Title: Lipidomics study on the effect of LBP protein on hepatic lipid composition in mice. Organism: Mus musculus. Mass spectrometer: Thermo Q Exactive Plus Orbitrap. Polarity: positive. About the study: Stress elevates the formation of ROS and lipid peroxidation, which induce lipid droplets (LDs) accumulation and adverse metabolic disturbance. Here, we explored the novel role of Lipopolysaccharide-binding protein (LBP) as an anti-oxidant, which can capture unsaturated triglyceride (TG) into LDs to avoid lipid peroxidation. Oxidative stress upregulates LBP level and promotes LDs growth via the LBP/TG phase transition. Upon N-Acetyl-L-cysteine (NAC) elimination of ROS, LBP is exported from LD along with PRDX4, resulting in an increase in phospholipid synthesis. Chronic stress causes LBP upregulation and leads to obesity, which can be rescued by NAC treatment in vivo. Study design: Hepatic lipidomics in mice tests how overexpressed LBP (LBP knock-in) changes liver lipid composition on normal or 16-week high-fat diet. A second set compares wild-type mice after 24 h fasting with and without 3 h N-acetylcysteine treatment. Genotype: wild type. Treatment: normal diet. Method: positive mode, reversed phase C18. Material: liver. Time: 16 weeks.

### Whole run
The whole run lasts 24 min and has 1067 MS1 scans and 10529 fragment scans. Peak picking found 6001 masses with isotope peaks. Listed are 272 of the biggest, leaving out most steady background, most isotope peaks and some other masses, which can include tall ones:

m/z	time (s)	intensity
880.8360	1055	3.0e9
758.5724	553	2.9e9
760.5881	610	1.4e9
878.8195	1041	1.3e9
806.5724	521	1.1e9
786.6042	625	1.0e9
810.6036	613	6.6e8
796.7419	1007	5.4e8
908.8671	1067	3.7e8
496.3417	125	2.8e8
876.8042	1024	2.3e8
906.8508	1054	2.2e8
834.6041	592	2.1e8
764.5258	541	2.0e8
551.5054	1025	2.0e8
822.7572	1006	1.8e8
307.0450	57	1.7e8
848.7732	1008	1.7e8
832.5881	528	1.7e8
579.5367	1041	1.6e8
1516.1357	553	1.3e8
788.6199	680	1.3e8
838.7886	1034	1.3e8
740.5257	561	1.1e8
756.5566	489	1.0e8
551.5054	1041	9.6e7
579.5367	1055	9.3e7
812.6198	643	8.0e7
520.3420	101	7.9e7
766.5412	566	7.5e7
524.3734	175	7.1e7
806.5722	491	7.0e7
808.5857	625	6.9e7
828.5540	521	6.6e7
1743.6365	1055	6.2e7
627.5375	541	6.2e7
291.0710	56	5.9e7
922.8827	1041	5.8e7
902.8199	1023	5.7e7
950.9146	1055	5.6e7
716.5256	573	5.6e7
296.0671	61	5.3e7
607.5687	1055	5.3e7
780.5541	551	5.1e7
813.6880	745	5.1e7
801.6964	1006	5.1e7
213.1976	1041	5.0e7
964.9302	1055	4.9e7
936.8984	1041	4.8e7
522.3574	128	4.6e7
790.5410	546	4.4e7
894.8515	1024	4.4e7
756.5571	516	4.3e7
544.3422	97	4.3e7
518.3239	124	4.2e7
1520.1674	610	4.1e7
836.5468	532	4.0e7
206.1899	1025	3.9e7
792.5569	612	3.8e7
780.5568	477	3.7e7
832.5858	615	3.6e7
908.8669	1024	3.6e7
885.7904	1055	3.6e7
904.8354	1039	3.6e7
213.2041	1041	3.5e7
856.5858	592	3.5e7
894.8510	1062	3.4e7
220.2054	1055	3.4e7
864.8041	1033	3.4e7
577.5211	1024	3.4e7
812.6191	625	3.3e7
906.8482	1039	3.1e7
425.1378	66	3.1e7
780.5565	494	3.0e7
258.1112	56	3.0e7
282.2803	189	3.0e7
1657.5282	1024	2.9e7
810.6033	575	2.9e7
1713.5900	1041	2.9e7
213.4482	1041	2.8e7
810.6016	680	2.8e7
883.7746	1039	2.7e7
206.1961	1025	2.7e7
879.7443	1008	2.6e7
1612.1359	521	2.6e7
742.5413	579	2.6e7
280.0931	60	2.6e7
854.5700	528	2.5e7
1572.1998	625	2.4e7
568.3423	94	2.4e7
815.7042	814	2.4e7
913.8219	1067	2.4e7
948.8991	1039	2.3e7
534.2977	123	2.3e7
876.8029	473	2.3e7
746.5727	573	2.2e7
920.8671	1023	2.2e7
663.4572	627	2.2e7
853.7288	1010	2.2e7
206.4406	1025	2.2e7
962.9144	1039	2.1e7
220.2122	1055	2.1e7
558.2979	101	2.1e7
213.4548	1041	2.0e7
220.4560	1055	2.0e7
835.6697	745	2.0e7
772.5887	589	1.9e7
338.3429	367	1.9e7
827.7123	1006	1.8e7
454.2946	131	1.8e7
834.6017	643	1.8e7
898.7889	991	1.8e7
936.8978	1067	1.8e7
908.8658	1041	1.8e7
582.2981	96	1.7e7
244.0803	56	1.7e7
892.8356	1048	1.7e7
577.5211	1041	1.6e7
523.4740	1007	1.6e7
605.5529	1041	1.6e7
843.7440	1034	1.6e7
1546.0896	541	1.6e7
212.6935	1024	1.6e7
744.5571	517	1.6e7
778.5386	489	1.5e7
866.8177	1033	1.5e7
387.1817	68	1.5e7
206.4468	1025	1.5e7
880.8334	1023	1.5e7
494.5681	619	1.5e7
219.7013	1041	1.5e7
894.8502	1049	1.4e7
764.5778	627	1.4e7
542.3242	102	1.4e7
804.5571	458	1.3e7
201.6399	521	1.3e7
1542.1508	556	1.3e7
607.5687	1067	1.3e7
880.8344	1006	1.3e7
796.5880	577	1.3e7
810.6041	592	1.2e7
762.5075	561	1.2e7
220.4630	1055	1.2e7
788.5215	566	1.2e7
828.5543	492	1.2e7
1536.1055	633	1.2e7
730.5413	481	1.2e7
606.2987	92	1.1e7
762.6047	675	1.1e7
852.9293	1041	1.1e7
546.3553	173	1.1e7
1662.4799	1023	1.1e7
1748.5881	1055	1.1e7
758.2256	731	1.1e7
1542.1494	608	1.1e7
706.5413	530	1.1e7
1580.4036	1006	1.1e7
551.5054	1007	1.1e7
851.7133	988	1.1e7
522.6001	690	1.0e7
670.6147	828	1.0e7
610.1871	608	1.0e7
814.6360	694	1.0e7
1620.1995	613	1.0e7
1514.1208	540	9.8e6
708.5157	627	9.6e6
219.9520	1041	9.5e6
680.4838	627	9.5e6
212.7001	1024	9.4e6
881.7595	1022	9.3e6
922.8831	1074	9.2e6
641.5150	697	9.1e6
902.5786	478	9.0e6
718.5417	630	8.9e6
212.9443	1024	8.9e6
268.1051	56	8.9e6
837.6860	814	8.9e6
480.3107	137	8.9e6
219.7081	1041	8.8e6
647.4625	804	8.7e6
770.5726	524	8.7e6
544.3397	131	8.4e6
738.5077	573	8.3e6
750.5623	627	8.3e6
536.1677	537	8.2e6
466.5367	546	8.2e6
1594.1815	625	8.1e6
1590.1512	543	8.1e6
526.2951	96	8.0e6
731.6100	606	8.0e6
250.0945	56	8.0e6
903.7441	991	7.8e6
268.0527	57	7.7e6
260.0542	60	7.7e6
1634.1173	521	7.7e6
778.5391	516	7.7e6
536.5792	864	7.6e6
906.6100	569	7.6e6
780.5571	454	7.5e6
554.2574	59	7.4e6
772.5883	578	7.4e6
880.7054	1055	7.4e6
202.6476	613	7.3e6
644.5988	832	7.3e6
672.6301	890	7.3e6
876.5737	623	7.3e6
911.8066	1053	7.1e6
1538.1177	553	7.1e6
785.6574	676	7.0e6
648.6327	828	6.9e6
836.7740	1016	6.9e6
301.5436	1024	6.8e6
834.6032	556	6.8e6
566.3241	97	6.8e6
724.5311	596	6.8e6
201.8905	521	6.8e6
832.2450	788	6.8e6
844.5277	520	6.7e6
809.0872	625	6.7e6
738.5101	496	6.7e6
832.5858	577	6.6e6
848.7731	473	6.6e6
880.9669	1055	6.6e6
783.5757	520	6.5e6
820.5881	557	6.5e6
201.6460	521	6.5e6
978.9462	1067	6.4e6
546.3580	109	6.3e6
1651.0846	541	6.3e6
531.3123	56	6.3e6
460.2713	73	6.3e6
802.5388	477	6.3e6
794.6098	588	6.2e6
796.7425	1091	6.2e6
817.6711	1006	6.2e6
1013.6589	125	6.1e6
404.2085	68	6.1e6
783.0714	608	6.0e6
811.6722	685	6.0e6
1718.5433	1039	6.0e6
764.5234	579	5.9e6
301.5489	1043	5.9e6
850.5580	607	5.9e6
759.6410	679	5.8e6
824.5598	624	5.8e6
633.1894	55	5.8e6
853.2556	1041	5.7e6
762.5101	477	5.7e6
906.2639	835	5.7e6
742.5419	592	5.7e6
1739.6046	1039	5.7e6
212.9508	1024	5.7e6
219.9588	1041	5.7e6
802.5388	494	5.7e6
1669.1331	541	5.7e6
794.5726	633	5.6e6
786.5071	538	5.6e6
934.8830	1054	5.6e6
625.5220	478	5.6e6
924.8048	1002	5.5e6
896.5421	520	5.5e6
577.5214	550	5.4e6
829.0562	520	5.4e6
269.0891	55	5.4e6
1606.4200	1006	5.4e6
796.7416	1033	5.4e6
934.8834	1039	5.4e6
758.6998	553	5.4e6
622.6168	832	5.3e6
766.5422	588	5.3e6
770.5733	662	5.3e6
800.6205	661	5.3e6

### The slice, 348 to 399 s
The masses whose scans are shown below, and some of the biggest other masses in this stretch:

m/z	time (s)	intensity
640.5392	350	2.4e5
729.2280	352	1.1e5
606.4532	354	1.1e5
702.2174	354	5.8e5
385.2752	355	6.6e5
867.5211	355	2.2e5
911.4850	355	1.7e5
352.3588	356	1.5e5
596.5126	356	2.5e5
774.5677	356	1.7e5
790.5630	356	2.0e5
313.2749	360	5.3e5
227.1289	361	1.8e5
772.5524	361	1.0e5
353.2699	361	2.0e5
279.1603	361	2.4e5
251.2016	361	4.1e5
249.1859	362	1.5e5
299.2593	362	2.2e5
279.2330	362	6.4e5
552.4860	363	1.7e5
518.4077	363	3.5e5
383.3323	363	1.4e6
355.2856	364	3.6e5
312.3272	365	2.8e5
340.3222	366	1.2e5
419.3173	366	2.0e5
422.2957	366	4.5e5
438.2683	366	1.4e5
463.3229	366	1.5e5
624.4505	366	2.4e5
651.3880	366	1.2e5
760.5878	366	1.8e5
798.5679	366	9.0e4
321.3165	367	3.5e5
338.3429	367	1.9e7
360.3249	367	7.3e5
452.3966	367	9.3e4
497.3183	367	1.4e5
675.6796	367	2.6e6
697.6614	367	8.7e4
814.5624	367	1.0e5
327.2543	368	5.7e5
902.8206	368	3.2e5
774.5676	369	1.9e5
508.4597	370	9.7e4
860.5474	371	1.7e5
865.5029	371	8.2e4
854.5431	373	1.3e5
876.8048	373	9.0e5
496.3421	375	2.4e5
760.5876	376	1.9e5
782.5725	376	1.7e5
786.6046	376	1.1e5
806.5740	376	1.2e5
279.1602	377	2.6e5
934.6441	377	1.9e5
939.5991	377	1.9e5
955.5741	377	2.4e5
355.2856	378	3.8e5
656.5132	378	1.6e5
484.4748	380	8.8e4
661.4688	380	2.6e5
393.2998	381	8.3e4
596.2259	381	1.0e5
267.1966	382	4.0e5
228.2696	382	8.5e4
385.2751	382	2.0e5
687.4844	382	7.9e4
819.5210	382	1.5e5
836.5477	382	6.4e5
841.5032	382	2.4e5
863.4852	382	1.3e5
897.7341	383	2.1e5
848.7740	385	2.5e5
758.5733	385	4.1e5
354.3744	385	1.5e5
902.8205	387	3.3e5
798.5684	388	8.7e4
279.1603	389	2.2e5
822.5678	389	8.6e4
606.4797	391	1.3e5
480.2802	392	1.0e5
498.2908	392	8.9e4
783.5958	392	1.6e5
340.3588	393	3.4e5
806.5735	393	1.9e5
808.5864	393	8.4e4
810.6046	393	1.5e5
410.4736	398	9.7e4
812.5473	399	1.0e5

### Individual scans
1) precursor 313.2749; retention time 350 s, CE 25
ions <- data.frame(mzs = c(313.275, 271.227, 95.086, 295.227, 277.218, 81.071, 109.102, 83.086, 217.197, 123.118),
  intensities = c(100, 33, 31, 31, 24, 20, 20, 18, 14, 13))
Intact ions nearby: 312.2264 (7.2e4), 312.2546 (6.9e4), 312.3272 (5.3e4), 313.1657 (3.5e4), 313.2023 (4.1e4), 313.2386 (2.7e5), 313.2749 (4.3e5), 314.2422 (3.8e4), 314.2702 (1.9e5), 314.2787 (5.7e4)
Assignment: Composition C19H37O3+; not identified further. Possibly formed in the source. The spectrum may be mixed.
Fragment ions: m/z 313.275 precursor; m/z 217.197 C16H25+; m/z 123.118 C9H15+ loss of C10H22O3; m/z 109.102 C8H13+; m/z 95.086 C7H11+; m/z 83.086 C6H11+; m/z 81.071 C6H9+

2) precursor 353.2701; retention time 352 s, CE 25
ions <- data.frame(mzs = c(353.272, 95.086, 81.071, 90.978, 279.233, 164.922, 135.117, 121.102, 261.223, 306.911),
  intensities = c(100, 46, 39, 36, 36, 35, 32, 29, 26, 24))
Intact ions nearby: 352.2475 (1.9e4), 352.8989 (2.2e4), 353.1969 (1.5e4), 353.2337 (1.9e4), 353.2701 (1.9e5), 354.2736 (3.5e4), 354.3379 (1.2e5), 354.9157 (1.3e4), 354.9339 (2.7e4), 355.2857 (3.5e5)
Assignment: Tentatively the lipid MG 18:3 (C21H36O4, [M+H]+).
Fragment ions: m/z 353.272 precursor; m/z 279.233 C18H31O2+ loss of C3H6O2; m/z 261.223 C18H29O+ loss of C3H8O3; m/z 135.117 C10H15+; m/z 121.102 C9H13+; m/z 95.086 C7H11+; m/z 81.071 C6H9+

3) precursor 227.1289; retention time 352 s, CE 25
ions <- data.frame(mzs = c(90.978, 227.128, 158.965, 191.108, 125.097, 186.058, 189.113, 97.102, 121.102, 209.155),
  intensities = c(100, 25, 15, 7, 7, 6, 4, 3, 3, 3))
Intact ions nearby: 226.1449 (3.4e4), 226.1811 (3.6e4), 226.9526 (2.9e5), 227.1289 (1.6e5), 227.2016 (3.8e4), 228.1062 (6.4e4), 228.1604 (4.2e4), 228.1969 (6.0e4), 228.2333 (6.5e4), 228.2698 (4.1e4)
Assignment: Tentative composition C12H19O4+. Possibly formed in the source. Some main peaks are unassigned, so the spectrum may be mixed. The spectrum may be mixed.

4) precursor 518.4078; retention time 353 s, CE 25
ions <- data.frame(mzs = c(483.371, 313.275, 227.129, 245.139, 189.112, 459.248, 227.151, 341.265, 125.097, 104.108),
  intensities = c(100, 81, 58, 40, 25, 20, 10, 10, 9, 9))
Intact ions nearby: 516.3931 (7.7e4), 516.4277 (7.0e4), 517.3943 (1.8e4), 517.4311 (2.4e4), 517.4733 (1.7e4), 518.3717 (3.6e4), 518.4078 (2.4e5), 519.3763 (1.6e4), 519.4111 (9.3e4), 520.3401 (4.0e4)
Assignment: Tentative composition C28H56NO7+.

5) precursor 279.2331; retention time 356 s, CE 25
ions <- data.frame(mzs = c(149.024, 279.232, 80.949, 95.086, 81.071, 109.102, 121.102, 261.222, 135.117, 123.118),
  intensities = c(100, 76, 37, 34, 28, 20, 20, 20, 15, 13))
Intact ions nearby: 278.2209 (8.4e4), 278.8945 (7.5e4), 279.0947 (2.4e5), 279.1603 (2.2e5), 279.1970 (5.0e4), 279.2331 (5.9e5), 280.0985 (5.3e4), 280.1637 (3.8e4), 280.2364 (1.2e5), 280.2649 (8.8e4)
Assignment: Composition C18H31O2+; not identified further. The spectrum may be mixed.

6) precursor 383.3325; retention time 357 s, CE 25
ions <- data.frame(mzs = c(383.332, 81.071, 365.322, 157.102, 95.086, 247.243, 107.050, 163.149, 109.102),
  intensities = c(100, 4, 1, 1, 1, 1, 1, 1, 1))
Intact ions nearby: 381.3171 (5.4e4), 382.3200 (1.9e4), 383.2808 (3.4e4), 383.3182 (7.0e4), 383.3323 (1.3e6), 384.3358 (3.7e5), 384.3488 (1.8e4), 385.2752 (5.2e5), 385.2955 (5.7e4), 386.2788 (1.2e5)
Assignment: [M+H]+ of C27H42O; best candidate, uncertain: 3,5-cholestadien-7-one, CC(C)CCCC(C)C1CCC2C3C(=O)C=C4C=CCCC4(C)C3CCC12C.
Fragment ions: m/z 383.332 precursor; m/z 163.149 C12H19+; m/z 157.102 C12H13+; m/z 109.102 C8H13+; m/z 107.050 C7H7O+; m/z 95.086 C7H11+; m/z 81.071 C6H9+
Ranked candidates: 3,5-cholestadien-7-one, CC(C)CCCC(C)C1CCC2C3C(=O)C=C4C=CCCC4(C)C3CCC12C as [M+H]+, p=51%; CC(C)CCCC(C)C1CCC2C3=CC=C4CC(=O)CCC4(C)C3CCC21C as [M+H]+, p=13%; 7-Oxocholesterol, CC(C)CCCC(C)C1CCC2C3C(=O)C=C4CC(O)CCC4(C)C3CCC12C as [M+H-H2O]+, p=4%; CC(C)CCCC(C)C1CCC2C3C(C=O)=C4C=CCCC4(C)C3CCC12C as [M+H]+, p=4%; other, p=28%

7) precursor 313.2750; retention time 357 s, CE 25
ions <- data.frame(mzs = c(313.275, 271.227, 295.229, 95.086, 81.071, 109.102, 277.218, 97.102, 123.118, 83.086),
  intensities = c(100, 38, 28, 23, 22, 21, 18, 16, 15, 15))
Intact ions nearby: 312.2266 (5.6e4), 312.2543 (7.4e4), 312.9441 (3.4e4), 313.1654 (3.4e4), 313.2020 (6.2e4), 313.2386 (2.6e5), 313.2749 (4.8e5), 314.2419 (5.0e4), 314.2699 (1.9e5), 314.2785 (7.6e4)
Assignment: Composition C19H37O3+; not identified further. Possibly formed in the source.
Fragment ions: m/z 313.275 precursor; m/z 123.118 C9H15+ loss of C10H22O3; m/z 109.102 C8H13+; m/z 97.102 C7H13+; m/z 95.086 C7H11+; m/z 83.086 C6H11+; m/z 81.071 C6H9+

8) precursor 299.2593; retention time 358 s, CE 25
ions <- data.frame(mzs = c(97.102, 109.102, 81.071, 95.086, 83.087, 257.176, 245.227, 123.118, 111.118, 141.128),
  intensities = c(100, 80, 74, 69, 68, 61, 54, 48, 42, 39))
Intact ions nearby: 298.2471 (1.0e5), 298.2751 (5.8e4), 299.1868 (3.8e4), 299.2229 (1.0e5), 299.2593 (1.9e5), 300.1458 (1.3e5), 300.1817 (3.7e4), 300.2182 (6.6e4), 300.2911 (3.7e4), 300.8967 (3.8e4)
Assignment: C18H35O3+; most likely C18H34O3 as [M+H]+. No structure assigned. The spectrum may be mixed.
Fragment ions: m/z 141.128 C9H17O+ loss of C9H18O2; m/z 123.118 C9H15+ loss of C9H20O3; m/z 111.118 C8H15+ loss of C10H20O3; m/z 109.102 C8H13+ loss of C10H22O3; m/z 97.102 C7H13+; m/z 95.086 C7H11+; m/z 83.087 C6H11+; m/z 81.071 C6H9+
Ranked candidates for C18H34O3 [M+H]+: FA 18:1+1O, CCCCCCCCC1OC1CCCCCCCC(=O)O, p=11%; 10-Oxooctadecanoic acid, CCCCCCCCC(=O)CCCCCCCCC(=O)O, p=5%; 12-Oxooctadecanoic acid, CCCCCCC(=O)CCCCCCCCCCC(=O)O, p=4%; other, p=80%

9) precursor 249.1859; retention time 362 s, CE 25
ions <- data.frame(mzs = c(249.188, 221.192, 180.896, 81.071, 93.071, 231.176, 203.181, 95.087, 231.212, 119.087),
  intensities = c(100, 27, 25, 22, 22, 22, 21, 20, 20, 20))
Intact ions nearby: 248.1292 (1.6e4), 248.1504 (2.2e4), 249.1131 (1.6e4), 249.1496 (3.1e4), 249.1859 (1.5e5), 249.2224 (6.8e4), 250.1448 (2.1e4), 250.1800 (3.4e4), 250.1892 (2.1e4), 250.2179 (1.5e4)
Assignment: Composition C16H25O2+; not identified further.
Fragment ions: m/z 249.188 precursor; m/z 231.176 C16H23O+ loss of H2O; m/z 221.192 C15H25O+ loss of CO; m/z 203.181 C15H23+ loss of CH2O2; m/z 119.087 C9H11+ loss of C7H14O2; m/z 95.087 C7H11+ loss of C9H14O2; m/z 93.071 C7H9+ loss of C9H16O2; m/z 81.071 C6H9+ loss of C10H16O2

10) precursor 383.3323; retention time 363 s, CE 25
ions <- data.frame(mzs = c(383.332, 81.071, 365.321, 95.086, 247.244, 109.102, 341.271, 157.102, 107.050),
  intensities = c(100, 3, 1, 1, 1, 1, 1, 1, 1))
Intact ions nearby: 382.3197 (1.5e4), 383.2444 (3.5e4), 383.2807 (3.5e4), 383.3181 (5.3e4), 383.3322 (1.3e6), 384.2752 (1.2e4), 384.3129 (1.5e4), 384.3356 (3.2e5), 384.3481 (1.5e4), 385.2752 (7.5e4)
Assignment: Composition C27H43O+; not identified further.
Fragment ions: m/z 383.332 precursor; m/z 247.244 C18H31+ loss of C9H12O; m/z 157.102 C12H13+; m/z 109.102 C8H13+; m/z 107.050 C7H7O+; m/z 95.086 C7H11+; m/z 81.071 C6H9+

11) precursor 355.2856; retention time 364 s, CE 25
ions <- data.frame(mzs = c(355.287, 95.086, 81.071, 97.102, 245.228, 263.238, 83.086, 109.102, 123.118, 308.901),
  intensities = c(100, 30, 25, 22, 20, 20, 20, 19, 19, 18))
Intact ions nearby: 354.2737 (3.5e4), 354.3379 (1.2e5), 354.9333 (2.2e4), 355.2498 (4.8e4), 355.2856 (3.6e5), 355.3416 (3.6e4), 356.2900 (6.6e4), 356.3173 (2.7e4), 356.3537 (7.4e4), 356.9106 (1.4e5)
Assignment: Composition C21H39O4+; not identified further. Possibly formed in the source.
Fragment ions: m/z 355.287 precursor; m/z 263.238 C18H31O+ loss of C3H8O3; m/z 245.228 C18H29+; m/z 123.118 C9H15+; m/z 109.102 C8H13+; m/z 97.102 C7H13+; m/z 95.086 C7H11+; m/z 83.086 C6H11+; m/z 81.071 C6H9+

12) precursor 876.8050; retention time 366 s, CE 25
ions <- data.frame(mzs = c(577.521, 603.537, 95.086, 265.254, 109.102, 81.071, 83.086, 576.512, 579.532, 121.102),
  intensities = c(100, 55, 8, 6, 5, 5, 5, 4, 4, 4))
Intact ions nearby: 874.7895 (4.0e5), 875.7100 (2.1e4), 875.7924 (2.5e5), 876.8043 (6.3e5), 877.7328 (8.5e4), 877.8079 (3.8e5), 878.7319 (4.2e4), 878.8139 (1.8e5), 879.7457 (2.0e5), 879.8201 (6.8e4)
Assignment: Level 3: TG 52:2 | C55H102O6 | [M+NH4]+. Only the total of carbons and double bonds is known.
Fragment ions: m/z 265.254 C18H33O+; m/z 109.102 C8H13+; m/z 95.086 C7H11+; m/z 83.086 C6H11+; m/z 81.071 C6H9+

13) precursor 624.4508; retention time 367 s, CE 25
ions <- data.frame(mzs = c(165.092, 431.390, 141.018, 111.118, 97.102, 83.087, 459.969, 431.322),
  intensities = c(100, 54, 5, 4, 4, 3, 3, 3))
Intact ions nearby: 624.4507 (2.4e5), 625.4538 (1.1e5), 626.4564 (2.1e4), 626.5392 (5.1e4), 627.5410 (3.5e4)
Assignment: C35H62NO8+; most likely C35H58O8 as [M+NH4]+. No structure assigned. Class: Prenol lipids.
Fragment ions: m/z 165.092 C10H13O2+; m/z 111.118 C8H15+; m/z 97.102 C7H13+
Ranked candidates for C35H58O8 [M+NH4]+: Cc1c(C)c2c(c(C)c1OC1OC(C(=O)O)C(O)C(O)C1O)CCC(C)(CCCC(C)CCCC(C)CCCC(C)C)O2 (in silico), p=21%; other, p=79%

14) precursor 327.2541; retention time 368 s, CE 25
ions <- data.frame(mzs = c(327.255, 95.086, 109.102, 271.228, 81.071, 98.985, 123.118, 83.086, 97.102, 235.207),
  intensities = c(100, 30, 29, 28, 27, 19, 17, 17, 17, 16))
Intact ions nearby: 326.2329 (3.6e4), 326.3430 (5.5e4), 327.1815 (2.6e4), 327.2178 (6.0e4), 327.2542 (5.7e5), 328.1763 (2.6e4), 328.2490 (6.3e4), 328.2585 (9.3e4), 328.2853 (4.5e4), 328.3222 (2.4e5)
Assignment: Composition C19H35O4+; not identified further.
Fragment ions: m/z 327.255 precursor; m/z 235.207 C16H27O+ loss of C3H8O3; m/z 123.118 C9H15+; m/z 109.102 C8H13+; m/z 97.102 C7H13+; m/z 95.086 C7H11+; m/z 83.086 C6H11+; m/z 81.071 C6H9+

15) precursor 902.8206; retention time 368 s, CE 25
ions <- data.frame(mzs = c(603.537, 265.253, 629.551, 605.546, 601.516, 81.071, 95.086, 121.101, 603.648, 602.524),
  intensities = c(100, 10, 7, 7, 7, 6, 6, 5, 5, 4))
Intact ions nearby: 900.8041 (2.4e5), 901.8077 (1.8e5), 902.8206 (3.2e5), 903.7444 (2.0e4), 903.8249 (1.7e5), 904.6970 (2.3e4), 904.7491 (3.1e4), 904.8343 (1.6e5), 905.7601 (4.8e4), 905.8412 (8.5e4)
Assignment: [M+NH4]+ of TG 54:3, C57H104O6 (rule-based lipid annotation).
Fragment ions: m/z 603.648 C42H83O+; m/z 121.101 C9H13+; m/z 95.086 C7H11+; m/z 81.071 C6H9+

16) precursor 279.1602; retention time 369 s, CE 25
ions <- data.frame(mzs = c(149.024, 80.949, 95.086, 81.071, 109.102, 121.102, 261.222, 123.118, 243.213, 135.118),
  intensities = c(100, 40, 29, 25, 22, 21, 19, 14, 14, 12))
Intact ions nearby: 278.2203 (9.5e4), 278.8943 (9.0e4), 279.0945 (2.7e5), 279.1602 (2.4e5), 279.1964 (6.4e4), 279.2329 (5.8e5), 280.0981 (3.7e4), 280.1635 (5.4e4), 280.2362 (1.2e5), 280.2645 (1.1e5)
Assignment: Composition C16H23O4+; not identified further.
Fragment ions: m/z 149.024 C8H5O3+ loss of C8H18O; m/z 135.118 C10H15+ loss of C6H8O4; m/z 123.118 C9H15+ loss of C7H8O4; m/z 121.102 C9H13+ loss of C7H10O4; m/z 109.102 C8H13+ loss of C8H10O4; m/z 95.086 C7H11+ loss of C9H12O4; m/z 81.071 C6H9+ loss of C10H14O4

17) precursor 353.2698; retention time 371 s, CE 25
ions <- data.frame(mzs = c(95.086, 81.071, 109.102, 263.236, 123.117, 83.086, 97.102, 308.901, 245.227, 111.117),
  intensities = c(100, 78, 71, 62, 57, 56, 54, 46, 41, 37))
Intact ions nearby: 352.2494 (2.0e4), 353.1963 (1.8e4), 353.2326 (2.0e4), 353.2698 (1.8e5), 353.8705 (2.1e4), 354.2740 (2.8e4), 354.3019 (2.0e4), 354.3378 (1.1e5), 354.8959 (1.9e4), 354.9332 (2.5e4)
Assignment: Composition C21H37O4+; not identified further.
Fragment ions: m/z 123.117 C9H15+; m/z 111.117 C8H15+; m/z 109.102 C8H13+; m/z 97.102 C7H13+; m/z 95.086 C7H11+; m/z 83.086 C6H11+; m/z 81.071 C6H9+

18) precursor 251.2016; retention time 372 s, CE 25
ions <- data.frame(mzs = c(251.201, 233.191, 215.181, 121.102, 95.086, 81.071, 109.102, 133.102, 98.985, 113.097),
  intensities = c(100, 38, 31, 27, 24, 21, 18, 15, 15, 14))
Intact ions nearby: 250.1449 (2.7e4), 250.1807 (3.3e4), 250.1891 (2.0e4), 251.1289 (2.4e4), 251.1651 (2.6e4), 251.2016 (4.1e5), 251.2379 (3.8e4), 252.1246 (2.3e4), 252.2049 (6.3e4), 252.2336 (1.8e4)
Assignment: Composition C16H27O2+; not identified further.
Fragment ions: m/z 251.201 precursor; m/z 233.191 C16H25O+ loss of H2O; m/z 215.181 C16H23+ loss of 2 H2O; m/z 133.102 C10H13+ loss of C6H14O2; m/z 121.102 C9H13+ loss of C7H14O2; m/z 113.097 C7H13O+ loss of C9H14O; m/z 109.102 C8H13+ loss of C8H14O2; m/z 95.086 C7H11+ loss of C9H16O2; m/z 81.071 C6H9+ loss of C10H18O2

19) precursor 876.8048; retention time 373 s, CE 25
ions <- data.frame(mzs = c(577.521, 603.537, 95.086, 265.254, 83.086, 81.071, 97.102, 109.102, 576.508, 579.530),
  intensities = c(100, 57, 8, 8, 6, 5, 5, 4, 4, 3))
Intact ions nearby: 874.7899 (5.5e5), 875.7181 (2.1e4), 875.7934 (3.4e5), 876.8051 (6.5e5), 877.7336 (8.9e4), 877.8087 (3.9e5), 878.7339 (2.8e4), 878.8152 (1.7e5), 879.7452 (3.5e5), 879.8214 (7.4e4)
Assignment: triacylglycerol; TG 52:2; C55H102O6; [M+NH4]+. Sum composition; the individual chains are not resolved.
Fragment ions: m/z 97.102 C7H13+; m/z 95.086 C7H11+; m/z 83.086 C6H11+; m/z 81.071 C6H9+

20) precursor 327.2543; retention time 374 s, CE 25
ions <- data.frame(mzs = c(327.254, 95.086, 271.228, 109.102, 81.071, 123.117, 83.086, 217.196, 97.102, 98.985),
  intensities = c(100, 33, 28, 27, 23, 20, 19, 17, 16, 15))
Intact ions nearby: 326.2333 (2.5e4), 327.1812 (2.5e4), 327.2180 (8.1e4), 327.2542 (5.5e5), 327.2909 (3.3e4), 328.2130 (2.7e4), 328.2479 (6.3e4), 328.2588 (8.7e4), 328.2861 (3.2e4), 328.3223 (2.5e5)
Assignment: Composition C19H35O4+; not identified further.
Fragment ions: m/z 327.254 precursor; m/z 123.117 C9H15+; m/z 109.102 C8H13+; m/z 97.102 C7H13+; m/z 95.086 C7H11+; m/z 83.086 C6H11+; m/z 81.071 C6H9+

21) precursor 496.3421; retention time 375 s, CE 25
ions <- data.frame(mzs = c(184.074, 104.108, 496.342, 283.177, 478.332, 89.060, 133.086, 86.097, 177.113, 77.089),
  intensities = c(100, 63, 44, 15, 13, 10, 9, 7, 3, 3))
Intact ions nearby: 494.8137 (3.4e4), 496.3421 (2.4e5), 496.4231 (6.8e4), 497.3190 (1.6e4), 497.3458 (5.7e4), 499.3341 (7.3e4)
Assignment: [M+H]+ of LPC 16:0, C24H50NO7P (rule-based lipid annotation). The spectrum gives chain length, not branching or attachment site.
Fragment ions: m/z 496.342 precursor; m/z 478.332 C24H49NO6P+ loss of H2O; m/z 184.074 C5H15NO4P+; m/z 104.108 C5H14NO+; m/z 86.097 C5H12N+

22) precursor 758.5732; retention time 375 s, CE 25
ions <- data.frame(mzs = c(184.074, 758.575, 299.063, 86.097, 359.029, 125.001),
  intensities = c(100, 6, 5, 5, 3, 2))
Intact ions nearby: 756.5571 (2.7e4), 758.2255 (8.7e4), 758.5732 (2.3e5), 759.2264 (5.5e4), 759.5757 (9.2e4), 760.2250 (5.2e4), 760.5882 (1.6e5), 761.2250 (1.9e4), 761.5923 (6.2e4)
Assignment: Lipid: PC 34:2 (C42H80NO8P, [M+H]+). Only the total of carbons and double bonds is known.
Fragment ions: m/z 758.575 precursor; m/z 184.074 C5H15NO4P+; m/z 86.097 C5H12N+

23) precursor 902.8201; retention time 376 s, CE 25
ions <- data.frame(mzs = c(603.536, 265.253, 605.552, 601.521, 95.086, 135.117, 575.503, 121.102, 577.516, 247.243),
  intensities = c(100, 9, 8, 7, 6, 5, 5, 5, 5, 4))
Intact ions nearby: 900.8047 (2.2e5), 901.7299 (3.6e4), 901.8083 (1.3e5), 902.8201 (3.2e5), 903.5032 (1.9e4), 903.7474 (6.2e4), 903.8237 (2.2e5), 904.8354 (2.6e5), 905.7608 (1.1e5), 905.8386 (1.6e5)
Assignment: Lipid: TG 54:3 (C57H104O6, [M+NH4]+). Sum composition; the individual chains are not resolved.
Fragment ions: m/z 247.243 C18H31+; m/z 135.117 C10H15+; m/z 121.102 C9H13+; m/z 95.086 C7H11+

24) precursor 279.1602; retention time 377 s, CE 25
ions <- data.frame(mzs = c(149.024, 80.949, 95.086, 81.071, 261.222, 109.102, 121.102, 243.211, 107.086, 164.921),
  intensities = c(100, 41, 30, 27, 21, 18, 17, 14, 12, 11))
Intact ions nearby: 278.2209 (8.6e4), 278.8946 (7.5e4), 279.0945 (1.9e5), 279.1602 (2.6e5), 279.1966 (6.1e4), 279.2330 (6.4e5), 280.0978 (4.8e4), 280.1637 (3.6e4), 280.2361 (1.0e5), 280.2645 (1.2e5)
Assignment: C16H23O4+; most likely C16H22O4 as [M+H]+. No structure assigned.
Fragment ions: m/z 149.024 C8H5O3+ loss of C8H18O; m/z 121.102 C9H13+ loss of C7H10O4; m/z 109.102 C8H13+ loss of C8H10O4; m/z 107.086 C8H11+ loss of C8H12O4; m/z 95.086 C7H11+ loss of C9H12O4; m/z 81.071 C6H9+ loss of C10H14O4
Ranked candidates for C16H22O4 [M+H]+: Dibutyl phthalate, CCCCOC(=O)c1ccccc1C(=O)OCCCC, p=20%; Diisobutyl phthalate, CC(C)COC(=O)c1ccccc1C(=O)OCC(C)C, p=4%; other, p=76%

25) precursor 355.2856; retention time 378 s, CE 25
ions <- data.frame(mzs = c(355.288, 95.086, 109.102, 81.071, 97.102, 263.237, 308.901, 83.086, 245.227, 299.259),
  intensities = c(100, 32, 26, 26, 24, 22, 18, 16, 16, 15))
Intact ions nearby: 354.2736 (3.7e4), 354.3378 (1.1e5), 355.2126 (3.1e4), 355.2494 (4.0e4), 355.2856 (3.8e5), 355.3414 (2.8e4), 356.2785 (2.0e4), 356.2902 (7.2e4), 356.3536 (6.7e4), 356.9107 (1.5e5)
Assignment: Composition C21H39O4+; not identified further.
Fragment ions: m/z 355.288 precursor; m/z 109.102 C8H13+; m/z 97.102 C7H13+; m/z 95.086 C7H11+; m/z 83.086 C6H11+; m/z 81.071 C6H9+

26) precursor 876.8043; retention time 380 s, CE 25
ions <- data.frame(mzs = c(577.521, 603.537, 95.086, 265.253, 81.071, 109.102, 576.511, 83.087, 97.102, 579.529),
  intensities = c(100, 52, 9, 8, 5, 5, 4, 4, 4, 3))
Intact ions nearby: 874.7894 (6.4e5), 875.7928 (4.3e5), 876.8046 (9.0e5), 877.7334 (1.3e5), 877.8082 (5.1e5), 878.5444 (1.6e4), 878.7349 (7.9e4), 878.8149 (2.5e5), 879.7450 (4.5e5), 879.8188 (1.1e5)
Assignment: [M+NH4]+ of TG 52:2, C55H102O6 (rule-based lipid annotation).
Fragment ions: m/z 109.102 C8H13+; m/z 97.102 C7H13+; m/z 95.086 C7H11+; m/z 83.087 C6H11+; m/z 81.071 C6H9+

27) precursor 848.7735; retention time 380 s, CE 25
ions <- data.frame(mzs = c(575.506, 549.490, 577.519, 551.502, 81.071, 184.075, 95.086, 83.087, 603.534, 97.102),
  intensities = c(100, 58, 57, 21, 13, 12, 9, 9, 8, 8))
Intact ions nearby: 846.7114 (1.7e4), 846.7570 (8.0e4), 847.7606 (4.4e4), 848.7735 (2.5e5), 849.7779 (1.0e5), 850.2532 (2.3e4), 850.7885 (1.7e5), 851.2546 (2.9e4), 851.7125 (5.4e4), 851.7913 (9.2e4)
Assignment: Lipid TG 50:2 (C53H98O6, [M+NH4]+), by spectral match.
Fragment ions: m/z 575.506 C37H67O4+; m/z 97.102 C7H13+; m/z 95.086 C7H11+; m/z 83.087 C6H11+; m/z 81.071 C6H9+

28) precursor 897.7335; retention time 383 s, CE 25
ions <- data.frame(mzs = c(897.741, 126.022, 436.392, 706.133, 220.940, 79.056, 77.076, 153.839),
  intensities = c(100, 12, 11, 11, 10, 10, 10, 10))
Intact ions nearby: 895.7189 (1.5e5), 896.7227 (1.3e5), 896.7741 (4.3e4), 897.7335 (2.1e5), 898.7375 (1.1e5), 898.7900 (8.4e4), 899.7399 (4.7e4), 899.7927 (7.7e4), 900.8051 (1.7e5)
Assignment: Composition C55H102KO6+; not identified further. This ion alone may not settle the call.

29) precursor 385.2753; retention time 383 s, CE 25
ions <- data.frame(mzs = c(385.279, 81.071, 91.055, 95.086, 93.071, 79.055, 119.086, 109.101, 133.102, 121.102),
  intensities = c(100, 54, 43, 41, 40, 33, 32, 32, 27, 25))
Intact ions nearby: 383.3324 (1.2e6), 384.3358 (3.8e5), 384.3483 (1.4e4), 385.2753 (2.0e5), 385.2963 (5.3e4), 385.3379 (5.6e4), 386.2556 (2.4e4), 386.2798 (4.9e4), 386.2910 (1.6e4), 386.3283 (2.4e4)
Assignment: Composition C25H37O3+; not identified further.
Fragment ions: m/z 385.279 precursor; m/z 133.102 C10H13+; m/z 121.102 C9H13+; m/z 119.086 C9H11+; m/z 109.101 C8H13+; m/z 95.086 C7H11+; m/z 93.071 C7H9+; m/z 91.055 C7H7+; m/z 81.071 C6H9+; m/z 79.055 C6H7+

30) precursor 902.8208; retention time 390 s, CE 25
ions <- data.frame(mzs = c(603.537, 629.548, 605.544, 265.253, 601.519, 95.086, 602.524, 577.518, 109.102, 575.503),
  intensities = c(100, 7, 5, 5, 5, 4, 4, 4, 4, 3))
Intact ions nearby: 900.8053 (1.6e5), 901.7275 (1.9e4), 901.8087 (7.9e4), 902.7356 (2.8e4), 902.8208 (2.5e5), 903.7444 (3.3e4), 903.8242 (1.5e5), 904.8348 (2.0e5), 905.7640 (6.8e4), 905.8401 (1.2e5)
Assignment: Level 3: TG 54:3 | C57H104O6 | [M+NH4]+.
Fragment ions: m/z 95.086 C7H11+

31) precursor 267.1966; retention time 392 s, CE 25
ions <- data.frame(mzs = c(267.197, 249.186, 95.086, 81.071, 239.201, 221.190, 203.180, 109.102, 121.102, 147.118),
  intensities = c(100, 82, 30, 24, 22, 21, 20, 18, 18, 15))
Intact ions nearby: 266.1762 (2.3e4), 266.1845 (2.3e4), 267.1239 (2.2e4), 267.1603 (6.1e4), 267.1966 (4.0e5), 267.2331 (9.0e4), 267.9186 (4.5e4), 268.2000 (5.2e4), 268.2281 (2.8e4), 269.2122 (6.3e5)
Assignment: Composition C16H27O3+; not identified further.
Fragment ions: m/z 267.197 precursor; m/z 249.186 C16H25O2+ loss of H2O; m/z 147.118 C11H15+ loss of C5H12O3; m/z 121.102 C9H13+ loss of C7H14O3; m/z 109.102 C8H13+ loss of C8H14O3; m/z 95.086 C7H11+ loss of C9H16O3; m/z 81.071 C6H9+ loss of C10H18O3

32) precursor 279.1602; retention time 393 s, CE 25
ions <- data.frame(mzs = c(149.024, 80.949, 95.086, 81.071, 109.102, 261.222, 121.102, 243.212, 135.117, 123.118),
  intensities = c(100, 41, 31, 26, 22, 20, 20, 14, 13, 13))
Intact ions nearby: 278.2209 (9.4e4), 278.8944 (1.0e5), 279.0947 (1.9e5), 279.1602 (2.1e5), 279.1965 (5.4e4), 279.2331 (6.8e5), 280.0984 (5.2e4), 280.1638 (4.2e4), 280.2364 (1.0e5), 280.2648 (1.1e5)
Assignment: Composition C16H23O4+; not identified further.
Fragment ions: m/z 149.024 C8H5O3+ loss of C8H18O; m/z 135.117 C10H15+ loss of C6H8O4; m/z 123.118 C9H15+ loss of C7H8O4; m/z 121.102 C9H13+ loss of C7H10O4; m/z 109.102 C8H13+ loss of C8H10O4; m/z 95.086 C7H11+ loss of C9H12O4; m/z 81.071 C6H9+ loss of C10H14O4

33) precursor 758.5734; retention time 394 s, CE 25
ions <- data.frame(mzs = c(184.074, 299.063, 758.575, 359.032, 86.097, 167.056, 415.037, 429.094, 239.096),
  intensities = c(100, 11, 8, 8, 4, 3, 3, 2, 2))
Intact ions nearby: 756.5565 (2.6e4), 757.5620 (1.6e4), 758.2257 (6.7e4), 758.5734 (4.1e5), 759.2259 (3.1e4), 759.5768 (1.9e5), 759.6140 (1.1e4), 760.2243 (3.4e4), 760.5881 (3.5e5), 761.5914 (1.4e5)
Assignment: phosphatidylcholine; PC 34:2; C42H80NO8P; [M+H]+. Only the total of carbons and double bonds is known.
Fragment ions: m/z 758.575 precursor; m/z 184.074 C5H15NO4P+

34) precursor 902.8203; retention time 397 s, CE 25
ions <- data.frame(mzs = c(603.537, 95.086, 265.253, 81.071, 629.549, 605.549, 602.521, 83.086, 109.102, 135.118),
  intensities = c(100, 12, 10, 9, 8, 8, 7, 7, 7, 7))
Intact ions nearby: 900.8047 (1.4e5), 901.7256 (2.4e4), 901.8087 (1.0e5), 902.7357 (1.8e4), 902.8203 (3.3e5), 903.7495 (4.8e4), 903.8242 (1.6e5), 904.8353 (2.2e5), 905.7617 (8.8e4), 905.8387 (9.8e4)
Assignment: [M+NH4]+ of TG 54:3, C57H104O6 (rule-based lipid annotation). Only the total of carbons and double bonds is known.
Fragment ions: m/z 602.521 C38H68NO4+; m/z 135.118 C10H15+; m/z 109.102 C8H13+; m/z 95.086 C7H11+; m/z 83.086 C6H11+; m/z 81.071 C6H9+

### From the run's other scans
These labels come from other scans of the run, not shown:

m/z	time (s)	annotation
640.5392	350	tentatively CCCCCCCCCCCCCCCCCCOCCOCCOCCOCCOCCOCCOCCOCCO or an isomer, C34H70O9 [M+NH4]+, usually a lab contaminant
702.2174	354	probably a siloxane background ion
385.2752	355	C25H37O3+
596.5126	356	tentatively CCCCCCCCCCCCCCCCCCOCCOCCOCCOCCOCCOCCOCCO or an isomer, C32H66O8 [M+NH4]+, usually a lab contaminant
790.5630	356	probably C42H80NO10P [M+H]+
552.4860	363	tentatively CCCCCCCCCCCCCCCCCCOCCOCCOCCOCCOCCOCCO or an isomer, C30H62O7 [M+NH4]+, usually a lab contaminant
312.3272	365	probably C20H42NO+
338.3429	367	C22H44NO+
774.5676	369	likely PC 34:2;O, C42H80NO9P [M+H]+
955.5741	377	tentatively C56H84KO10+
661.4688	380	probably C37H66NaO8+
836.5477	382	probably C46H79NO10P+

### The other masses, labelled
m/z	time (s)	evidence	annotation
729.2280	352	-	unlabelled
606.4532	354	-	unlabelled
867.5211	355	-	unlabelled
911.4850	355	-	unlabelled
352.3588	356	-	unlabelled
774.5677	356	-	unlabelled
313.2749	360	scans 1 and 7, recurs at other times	C19H37O3+ (the spectrum may be mixed) (perhaps background, or a peak's tail)
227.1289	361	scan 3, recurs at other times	tentatively C12H19O4+ (the spectrum may be mixed) (perhaps background, or a peak's tail)
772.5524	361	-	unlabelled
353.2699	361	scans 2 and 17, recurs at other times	tentatively MG 18:3, C21H36O4 [M+H]+ (perhaps background, or a peak's tail)
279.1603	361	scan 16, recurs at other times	C16H23O4+ (perhaps background, or a peak's tail)
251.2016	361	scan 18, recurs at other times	C16H27O2+ (perhaps background, or a peak's tail)
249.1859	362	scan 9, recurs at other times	C16H25O2+ (perhaps background, or a peak's tail)
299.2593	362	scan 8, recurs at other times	probably C18H34O3 [M+H]+ (the spectrum may be mixed) (perhaps background, or a peak's tail)
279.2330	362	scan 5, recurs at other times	probably C18H31O2+ (the spectrum may be mixed) (perhaps background, or a peak's tail)
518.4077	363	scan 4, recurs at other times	tentatively C28H56NO7+ (perhaps background, or a peak's tail)
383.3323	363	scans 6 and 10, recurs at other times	tentatively 3,5-cholestadien-7-one, C27H42O [M+H]+ (perhaps background, or a peak's tail)
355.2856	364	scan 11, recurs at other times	C21H39O4+ (perhaps background, or a peak's tail)
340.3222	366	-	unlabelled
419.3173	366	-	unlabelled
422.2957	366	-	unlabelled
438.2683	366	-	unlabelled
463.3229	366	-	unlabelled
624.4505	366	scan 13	probably C35H58O8 [M+NH4]+
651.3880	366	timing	probably [M+2Na-H]+ of the molecule that gives 624.4505 (C35H58O8)
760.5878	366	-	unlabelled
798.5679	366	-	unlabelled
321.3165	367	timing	probably [M+H-NH3]+ of the molecule that gives 338.3429 (C22H43NO)
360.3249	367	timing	probably [M+Na]+ of the molecule that gives 338.3429 (C22H43NO)
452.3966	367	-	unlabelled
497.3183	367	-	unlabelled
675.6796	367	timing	probably [2M+H]+ of the molecule that gives 338.3429 (C22H43NO)
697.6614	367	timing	probably [2M+Na]+ of the molecule that gives 338.3429 (C22H43NO)
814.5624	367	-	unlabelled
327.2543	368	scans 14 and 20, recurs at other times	C19H35O4+ (perhaps background, or a peak's tail)
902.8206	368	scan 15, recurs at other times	TG 54:3, C57H104O6 [M+NH4]+ (perhaps background, or a peak's tail)
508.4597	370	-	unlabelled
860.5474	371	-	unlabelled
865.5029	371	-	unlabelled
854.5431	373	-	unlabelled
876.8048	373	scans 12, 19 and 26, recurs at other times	TG 52:2, C55H102O6 [M+NH4]+ (perhaps background, or a peak's tail)
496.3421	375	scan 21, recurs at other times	LPC 16:0, C24H50NO7P [M+H]+ (perhaps background, or a peak's tail)
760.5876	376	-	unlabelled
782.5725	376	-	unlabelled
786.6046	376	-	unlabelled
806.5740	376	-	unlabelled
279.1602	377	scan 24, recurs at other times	probably C16H22O4 [M+H]+ (perhaps background, or a peak's tail)
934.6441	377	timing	probably [M+NH4]+ of the molecule that gives 955.5741 (tentatively C56H84O10)
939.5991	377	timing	probably [M+Na]+ of the molecule that gives 955.5741 (tentatively C56H84O10)
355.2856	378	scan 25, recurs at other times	C21H39O4+ (perhaps background, or a peak's tail)
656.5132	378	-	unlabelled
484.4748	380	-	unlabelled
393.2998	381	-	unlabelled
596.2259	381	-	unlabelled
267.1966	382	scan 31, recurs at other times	C16H27O3+ (perhaps background, or a peak's tail)
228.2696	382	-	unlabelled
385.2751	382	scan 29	C25H37O3+
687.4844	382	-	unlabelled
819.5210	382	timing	probably [M+H]+ of the molecule that gives 836.5477 (C46H75O10P)
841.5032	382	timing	probably [M+Na]+ of the molecule that gives 836.5477 (C46H75O10P)
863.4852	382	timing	probably [M+2Na-H]+ of the molecule that gives 836.5477 (C46H75O10P)
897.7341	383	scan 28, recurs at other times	probably C55H102KO6+ (perhaps background, or a peak's tail)
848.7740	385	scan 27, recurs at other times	putatively TG 50:2, C53H98O6 [M+NH4]+ (perhaps background, or a peak's tail)
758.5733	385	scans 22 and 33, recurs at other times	PC 34:2, C42H80NO8P [M+H]+ (perhaps background, or a peak's tail)
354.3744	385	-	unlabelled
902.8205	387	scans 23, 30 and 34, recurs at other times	TG 54:3, C57H104O6 [M+NH4]+ (perhaps background, or a peak's tail)
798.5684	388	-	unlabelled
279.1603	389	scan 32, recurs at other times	C16H23O4+ (perhaps background, or a peak's tail)
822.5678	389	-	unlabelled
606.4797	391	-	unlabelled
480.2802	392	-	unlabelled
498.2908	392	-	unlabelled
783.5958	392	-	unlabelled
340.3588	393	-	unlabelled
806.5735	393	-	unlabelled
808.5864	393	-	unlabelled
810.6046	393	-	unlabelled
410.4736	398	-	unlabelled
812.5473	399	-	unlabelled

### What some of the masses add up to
- At 366 s, 2 masses probably come from one molecule, C35H58O8: 624.4505 [M+NH4]+ and 651.3880 [M+2Na-H]+.
- At 367 s, 5 masses probably come from one molecule, C22H43NO: 338.3429 [M+H]+, 360.3249 [M+Na]+, 675.6796 [2M+H]+, 697.6614 [2M+Na]+ and 321.3165 [M+H-NH3]+.
- At 377 s, 3 masses probably come from one molecule, C56H84O10: 955.5741 [M+K]+, 939.5991 [M+Na]+ and 934.6441 [M+NH4]+.
- At 382 s, 4 masses probably come from one molecule, C46H75O10P: 836.5477 [M+NH4]+, 819.5210 [M+H]+, 841.5032 [M+Na]+ and 863.4852 [M+2Na-H]+.